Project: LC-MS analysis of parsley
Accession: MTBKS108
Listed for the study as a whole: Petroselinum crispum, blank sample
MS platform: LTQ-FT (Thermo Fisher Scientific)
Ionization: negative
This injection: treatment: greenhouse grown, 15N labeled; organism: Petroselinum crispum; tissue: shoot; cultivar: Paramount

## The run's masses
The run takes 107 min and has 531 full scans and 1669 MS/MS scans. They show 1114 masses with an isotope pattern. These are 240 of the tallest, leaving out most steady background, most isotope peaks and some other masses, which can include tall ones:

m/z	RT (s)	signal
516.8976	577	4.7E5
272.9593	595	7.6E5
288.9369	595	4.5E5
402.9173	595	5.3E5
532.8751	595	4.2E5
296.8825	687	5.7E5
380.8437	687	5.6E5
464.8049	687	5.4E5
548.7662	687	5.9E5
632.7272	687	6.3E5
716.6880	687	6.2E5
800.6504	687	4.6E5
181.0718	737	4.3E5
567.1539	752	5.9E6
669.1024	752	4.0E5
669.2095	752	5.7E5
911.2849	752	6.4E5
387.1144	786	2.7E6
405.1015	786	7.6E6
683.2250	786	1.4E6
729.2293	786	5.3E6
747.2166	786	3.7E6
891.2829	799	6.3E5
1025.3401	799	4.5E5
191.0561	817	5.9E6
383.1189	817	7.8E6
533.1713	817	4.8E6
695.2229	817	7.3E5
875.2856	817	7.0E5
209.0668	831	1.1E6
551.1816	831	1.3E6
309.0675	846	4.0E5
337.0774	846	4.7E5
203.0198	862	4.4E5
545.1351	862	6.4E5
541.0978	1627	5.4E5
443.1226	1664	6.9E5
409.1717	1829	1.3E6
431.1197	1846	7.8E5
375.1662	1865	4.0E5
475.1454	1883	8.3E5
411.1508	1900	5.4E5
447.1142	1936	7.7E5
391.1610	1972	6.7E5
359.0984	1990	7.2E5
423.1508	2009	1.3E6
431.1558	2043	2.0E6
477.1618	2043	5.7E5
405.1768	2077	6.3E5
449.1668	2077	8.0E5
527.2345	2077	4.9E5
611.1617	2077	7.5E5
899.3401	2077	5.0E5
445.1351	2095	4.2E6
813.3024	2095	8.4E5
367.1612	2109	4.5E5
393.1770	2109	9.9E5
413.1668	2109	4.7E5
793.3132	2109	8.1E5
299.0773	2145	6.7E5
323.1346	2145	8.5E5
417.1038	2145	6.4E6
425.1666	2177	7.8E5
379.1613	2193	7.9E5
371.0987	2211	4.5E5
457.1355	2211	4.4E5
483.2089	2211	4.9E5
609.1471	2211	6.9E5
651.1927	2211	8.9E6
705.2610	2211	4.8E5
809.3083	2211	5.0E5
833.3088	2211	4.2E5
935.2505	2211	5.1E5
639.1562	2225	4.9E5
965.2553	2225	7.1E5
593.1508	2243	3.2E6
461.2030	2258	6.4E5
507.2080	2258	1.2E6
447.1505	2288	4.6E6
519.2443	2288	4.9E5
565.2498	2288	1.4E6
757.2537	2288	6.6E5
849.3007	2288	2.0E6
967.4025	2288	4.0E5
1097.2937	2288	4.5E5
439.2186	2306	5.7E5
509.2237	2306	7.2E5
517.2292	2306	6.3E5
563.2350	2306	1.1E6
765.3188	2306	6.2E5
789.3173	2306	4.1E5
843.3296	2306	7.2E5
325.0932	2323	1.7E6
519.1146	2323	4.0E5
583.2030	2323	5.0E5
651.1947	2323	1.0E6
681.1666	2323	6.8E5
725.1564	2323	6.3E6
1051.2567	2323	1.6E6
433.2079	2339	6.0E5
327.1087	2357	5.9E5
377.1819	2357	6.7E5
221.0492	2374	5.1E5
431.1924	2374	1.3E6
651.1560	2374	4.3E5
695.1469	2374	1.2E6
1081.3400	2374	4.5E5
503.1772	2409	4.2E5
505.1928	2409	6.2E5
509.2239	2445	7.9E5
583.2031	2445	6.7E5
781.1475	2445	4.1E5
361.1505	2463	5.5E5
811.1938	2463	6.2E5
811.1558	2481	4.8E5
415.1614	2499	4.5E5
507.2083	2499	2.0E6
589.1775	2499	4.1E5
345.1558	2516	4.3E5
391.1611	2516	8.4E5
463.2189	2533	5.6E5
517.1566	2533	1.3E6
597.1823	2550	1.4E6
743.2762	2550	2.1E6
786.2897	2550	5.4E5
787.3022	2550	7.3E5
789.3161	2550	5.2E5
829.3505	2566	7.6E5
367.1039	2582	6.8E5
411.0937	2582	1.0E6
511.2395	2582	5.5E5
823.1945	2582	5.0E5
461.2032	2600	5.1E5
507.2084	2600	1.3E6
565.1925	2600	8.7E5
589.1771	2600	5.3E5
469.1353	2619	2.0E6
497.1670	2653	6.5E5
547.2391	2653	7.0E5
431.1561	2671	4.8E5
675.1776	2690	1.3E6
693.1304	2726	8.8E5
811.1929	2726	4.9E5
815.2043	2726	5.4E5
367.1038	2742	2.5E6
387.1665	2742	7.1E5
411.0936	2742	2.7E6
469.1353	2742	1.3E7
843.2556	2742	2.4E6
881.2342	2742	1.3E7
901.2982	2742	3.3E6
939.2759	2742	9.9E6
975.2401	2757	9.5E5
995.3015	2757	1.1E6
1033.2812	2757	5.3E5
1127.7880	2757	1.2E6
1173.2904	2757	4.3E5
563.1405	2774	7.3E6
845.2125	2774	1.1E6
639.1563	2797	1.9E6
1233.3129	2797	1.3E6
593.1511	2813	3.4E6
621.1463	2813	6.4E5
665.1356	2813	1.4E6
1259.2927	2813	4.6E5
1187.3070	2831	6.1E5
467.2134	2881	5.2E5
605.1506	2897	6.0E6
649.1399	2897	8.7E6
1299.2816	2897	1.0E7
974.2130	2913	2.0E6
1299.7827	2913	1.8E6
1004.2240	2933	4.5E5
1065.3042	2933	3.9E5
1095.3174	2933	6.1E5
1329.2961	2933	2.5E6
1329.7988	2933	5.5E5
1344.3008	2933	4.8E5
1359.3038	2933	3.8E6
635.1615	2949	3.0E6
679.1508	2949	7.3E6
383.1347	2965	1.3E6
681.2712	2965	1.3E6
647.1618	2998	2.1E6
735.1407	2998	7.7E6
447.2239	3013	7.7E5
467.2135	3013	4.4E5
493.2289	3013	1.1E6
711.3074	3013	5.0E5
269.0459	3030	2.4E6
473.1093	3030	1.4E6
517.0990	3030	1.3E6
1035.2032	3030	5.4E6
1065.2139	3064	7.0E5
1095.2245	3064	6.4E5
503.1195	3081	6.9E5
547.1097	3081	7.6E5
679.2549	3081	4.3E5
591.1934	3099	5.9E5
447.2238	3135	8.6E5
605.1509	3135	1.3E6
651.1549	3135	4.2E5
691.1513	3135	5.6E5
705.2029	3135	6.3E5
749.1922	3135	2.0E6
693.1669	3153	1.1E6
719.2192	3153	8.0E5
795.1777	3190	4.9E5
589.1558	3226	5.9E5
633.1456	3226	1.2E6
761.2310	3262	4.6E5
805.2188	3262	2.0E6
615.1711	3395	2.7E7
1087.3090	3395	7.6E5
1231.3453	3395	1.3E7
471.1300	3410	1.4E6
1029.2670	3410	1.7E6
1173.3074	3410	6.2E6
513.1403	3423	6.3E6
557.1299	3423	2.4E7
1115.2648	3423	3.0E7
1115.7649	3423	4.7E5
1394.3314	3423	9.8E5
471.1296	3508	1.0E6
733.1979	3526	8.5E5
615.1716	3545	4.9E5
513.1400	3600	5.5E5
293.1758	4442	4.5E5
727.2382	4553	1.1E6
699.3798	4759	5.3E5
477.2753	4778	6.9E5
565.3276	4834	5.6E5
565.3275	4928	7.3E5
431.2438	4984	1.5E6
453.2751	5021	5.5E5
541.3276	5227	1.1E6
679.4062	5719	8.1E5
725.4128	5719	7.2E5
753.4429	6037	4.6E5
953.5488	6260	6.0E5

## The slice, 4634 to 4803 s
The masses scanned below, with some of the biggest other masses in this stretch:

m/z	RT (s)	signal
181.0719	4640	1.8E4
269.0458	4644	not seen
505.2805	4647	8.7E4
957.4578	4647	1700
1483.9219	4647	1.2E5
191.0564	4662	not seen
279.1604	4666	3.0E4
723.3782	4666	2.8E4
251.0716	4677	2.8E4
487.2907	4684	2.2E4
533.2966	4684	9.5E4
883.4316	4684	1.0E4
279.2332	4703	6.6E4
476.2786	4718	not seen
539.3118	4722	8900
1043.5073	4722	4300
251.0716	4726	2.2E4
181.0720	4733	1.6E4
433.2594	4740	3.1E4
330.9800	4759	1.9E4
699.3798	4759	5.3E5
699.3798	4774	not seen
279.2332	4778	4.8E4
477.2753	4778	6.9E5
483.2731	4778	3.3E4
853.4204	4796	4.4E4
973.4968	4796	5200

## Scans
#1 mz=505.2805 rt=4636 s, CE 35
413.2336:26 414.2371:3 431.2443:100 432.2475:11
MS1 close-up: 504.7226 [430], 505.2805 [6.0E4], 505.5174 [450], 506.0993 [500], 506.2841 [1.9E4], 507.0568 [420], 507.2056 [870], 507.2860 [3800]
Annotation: Composition C28H41O8-; not identified further. Confidence 0.98.
Peak assignments:
  413.2336: C25H33O5- (C3H8O3 lost)
  431.2443: C25H35O6- (C3H6O2 lost)

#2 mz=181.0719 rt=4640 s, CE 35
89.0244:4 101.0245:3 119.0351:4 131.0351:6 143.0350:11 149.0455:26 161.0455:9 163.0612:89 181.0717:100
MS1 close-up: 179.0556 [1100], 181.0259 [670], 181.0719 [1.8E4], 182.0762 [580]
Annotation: Likely Mannitol, OCC(O)C(O)C(O)C(O)CO or a close isomer (C6H14O6, [M-H]-). Confidence 0.89. Likely class: Organooxygen compounds.
Peak assignments:
  89.0244: C3H5O3- (C3H8O3 lost)
  119.0351: C4H7O4- (C2H6O2 lost)
  131.0351: C5H7O4-
  149.0455: C5H9O5- (CH4O lost)
  163.0612: C6H11O5- (H2O lost)
  181.0717: precursor

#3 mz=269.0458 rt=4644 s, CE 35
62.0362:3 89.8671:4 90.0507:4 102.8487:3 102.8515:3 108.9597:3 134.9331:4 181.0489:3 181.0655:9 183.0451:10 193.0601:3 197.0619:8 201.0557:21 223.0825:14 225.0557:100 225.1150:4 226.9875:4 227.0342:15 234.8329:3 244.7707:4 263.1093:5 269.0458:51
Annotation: Best ion formula, uncertain: C15H9O5-. May be an in-source fragment. Confidence 0.82.
Peak assignments:
  181.0655: C13H9O- (C2O4 lost)
  183.0451: C12H7O2- (C3H2O3 lost)
  225.0557: C14H9O3- (CO2 lost)
  227.0342: C13H7O4- (C2H2O lost)
  269.0458: precursor

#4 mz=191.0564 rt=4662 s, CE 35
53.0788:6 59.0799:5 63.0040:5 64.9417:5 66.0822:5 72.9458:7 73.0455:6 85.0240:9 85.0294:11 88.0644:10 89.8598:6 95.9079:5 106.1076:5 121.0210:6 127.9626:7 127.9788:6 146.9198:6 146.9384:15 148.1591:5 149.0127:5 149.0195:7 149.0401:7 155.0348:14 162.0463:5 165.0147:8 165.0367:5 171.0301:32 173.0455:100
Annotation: [M-H]- of C7H12O6; best candidate, uncertain: Quinic acid, O=C(O)C1(O)CC(O)C(O)C(O)C1. Confidence 0.56.
Chance of each structure for C7H12O6 [M-H]-:
  Quinic acid, O=C(O)C1(O)CC(O)C(O)C(O)C1 (56%)
  1,2,2,3-tetrahydroxycyclohexane-1-carboxylic acid, O=C(O)C1(O)CCCC(O)C1(O)O (5%)
  2-epi-5-epi-valiolone, O=C1CC(O)(CO)C(O)C(O)C1O (5%)
  something else (34%)
Peak assignments:
  85.0294: C4H5O2-
  155.0348: C7H7O4- (2 H2O lost)
  173.0455: C7H9O5- (H2O lost)

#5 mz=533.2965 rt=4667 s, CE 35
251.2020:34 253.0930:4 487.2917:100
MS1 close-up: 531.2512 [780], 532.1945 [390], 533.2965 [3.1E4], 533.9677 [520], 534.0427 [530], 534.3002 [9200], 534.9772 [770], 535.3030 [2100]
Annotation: Composition C26H45O11-; not identified further. Confidence 0.97.
Peak assignments:
  251.2020: C16H27O2-
  253.0930: C9H17O8-
  487.2917: C25H43O9- (CH2O2 lost)

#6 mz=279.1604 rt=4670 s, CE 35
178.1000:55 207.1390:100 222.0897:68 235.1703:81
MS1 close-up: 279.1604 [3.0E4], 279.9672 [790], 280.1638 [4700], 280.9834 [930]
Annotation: Likely formula C16H24O4 ([M-H]-, ion C16H23O4-). Confidence 0.98.
Peak assignments:
  178.1000: C11H14O2-•
  207.1390: C13H19O2- (C3H4O2 lost)
  222.0897: C12H14O4-•
  235.1703: C15H23O2- (CO2 lost)

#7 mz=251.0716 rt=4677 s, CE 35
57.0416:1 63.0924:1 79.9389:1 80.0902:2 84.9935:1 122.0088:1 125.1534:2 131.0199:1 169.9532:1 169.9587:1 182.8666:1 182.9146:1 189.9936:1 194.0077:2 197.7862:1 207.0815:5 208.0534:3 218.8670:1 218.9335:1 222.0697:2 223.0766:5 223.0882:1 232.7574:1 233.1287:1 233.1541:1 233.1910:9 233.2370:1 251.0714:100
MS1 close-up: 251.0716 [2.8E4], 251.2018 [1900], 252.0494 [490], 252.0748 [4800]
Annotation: Likely formula C16H12O3 ([M-H]-, ion C16H11O3-).

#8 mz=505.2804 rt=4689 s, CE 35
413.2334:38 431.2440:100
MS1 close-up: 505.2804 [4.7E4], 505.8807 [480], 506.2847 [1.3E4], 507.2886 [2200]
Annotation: Composition C28H41O8-; not identified further. Confidence 0.98.
Peak assignments:
  413.2334: C25H33O5- (C3H8O3 lost)
  431.2440: C25H35O6- (C3H6O2 lost)

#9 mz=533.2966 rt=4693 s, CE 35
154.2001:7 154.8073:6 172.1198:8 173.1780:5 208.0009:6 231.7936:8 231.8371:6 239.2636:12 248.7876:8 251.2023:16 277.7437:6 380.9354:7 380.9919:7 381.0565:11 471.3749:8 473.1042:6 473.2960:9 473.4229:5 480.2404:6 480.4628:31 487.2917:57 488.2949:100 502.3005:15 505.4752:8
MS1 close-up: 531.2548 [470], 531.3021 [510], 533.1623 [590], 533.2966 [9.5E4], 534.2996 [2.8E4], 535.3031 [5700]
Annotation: Best ion formula, uncertain: C26H45O11-. This ion alone may not settle the call.

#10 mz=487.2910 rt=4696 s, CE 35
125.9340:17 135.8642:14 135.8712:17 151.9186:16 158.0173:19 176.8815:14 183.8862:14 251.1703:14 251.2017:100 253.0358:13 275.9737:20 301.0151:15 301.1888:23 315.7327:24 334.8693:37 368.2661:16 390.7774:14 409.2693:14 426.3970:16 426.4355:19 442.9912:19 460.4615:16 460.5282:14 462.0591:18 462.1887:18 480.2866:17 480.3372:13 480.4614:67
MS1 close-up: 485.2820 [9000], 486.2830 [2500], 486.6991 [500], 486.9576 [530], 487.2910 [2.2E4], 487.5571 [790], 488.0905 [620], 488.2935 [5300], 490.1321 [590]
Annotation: This mass peaks at the same time as that of scan 5, whose fragments include this mass, so it may be a piece formed before the scan. Going by this scan only: Best ion formula, uncertain: C25H43O9-. Some main peaks are unassigned, so the spectrum may be mixed.

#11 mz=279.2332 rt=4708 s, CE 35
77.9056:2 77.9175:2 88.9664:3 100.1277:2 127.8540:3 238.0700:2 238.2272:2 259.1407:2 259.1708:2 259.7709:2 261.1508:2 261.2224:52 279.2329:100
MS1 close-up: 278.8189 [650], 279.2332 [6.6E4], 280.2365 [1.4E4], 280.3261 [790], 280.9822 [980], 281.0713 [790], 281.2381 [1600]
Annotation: Likely formula C18H32O2 ([M-H]-, ion C18H31O2-). Confidence 0.72.
Peak assignments:
  261.2224: C18H29O- (H2O lost)
  279.2329: precursor

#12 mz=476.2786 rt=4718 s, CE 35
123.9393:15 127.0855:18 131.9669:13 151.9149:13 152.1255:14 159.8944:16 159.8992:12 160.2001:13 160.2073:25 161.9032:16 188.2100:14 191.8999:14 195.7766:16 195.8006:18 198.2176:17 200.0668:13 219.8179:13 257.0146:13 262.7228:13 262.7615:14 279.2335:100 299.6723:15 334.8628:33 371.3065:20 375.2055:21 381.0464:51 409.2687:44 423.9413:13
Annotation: Likely the lipid LPE 18:2 (C23H44NO7P, [M-H]-). Some main peaks are unassigned, so the spectrum may be mixed.

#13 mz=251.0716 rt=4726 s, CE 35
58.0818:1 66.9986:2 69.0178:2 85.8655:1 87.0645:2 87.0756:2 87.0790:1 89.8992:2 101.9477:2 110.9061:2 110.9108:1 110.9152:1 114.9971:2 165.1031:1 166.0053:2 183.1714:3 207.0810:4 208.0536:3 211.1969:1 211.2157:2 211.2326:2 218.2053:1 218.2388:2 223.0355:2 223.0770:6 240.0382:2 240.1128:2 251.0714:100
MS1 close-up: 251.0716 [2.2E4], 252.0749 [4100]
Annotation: Likely formula C16H12O3 ([M-H]-, ion C16H11O3-).

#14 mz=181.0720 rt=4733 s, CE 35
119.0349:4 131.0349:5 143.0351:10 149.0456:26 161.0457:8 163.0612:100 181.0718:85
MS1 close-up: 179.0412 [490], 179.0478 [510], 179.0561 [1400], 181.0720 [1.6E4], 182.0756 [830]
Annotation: Likely Mannitol, OCC(O)C(O)C(O)C(O)CO or a close isomer (C6H14O6, [M-H]-). Confidence 0.89. Likely class: Organooxygen compounds.
Peak assignments:
  131.0349: C5H7O4-
  149.0456: C5H9O5- (CH4O lost)
  163.0612: C6H11O5- (H2O lost)
  181.0718: precursor

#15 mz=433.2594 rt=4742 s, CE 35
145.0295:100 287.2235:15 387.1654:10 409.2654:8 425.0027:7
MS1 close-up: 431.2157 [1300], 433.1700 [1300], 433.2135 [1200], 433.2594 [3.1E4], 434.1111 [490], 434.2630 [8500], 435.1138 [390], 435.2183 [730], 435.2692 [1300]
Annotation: Likely formula C25H38O6 ([M-H]-, ion C25H37O6-). Confidence 0.77.
Peak assignments:
  145.0295: C9H5O2-
  287.2235: C16H31O4-

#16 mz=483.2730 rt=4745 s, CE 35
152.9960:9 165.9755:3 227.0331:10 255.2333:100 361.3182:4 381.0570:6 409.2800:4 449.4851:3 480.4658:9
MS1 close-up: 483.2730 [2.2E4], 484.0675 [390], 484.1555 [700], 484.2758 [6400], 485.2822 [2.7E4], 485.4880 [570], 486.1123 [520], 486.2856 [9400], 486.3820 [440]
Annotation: Level 3: LPG 16:0 | C22H45O9P | [M-H]-.
Peak assignments:
  152.9960: C3H6O5P-
  227.0331: C6H12O7P-
  255.2333: C16H31O2-

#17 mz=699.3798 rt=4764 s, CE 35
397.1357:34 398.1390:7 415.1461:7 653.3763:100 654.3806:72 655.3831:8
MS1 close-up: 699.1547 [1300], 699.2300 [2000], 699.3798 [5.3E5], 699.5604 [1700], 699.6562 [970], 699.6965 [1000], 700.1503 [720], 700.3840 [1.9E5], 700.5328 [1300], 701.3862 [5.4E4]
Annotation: Best ion formula, uncertain: C32H59O16-. This ion alone may not settle the call. Confidence 0.78.
Peak assignments:
  397.1357: C15H25O12-
  415.1461: C15H27O13-
  653.3763: C31H57O14- (CH2O2 lost)

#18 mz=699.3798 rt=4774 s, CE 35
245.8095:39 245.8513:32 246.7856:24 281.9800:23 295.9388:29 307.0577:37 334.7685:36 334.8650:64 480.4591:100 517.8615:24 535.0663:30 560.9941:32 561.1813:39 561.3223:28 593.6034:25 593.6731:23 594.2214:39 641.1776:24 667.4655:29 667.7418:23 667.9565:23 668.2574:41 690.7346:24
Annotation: Best ion formula, uncertain: C32H59O16-. This ion alone may not settle the call. Some main peaks are unassigned, so the spectrum may be mixed.

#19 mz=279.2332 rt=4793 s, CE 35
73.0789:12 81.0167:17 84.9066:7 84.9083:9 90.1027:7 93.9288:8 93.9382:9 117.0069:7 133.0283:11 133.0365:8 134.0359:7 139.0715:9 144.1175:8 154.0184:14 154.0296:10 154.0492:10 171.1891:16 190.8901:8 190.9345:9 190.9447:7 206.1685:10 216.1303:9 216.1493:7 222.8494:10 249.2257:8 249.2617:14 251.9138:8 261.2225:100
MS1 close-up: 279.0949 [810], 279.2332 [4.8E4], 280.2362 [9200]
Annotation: Likely formula C18H32O2 ([M-H]-, ion C18H31O2-). Confidence 0.79.
Peak assignments:
  206.1685: C14H22O-•
  261.2225: C18H29O- (H2O lost)

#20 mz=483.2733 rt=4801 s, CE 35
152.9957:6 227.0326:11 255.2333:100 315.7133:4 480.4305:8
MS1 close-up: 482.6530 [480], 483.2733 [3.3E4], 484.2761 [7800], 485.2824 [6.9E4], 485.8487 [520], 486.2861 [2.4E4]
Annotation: Level 3: LPG 16:0 | C22H45O9P | [M-H]-.
Peak assignments:
  152.9957: C3H6O5P-
  227.0326: C6H12O7P-
  255.2333: C16H31O2-

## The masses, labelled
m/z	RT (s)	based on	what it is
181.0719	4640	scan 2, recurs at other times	likely Mannitol or an isomer, C6H14O6 [M-H]- (perhaps background, or a peak's tail)
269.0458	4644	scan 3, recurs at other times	tentatively C15H9O5- (not in the survey scan, so doubtful) (perhaps background, or a peak's tail)
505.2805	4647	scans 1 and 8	C28H41O8-
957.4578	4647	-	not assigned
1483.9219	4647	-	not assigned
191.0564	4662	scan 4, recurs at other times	tentatively Quinic acid, C7H12O6 [M-H]- (not in the survey scan, so doubtful) (perhaps background, or a peak's tail)
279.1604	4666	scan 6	probably C16H24O4 [M-H]-
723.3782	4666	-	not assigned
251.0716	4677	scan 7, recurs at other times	probably C16H12O3 [M-H]- (perhaps background, or a peak's tail)
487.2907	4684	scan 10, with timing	C25H43O9-, probably an in-source fragment of the molecule that gives 533.2966 (C26H45O11-)
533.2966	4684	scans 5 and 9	C26H45O11-
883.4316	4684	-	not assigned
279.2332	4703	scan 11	probably C18H32O2 [M-H]-
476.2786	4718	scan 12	likely LPE 18:2, C23H44NO7P [M-H]- (the spectrum may be mixed) (not in the survey scan, so doubtful)
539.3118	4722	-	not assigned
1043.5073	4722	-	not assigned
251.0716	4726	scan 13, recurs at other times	probably C16H12O3 [M-H]- (perhaps background, or a peak's tail)
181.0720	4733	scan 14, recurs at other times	likely Mannitol or an isomer, C6H14O6 [M-H]- (perhaps background, or a peak's tail)
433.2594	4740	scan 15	probably C25H38O6 [M-H]-
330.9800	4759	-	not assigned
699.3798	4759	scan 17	tentatively C32H59O16-
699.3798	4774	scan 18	tentatively C32H59O16- (the spectrum may be mixed) (not in the survey scan, so doubtful)
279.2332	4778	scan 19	probably C18H32O2 [M-H]-
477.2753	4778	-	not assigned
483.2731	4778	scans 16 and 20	LPG 16:0, C22H45O9P [M-H]-
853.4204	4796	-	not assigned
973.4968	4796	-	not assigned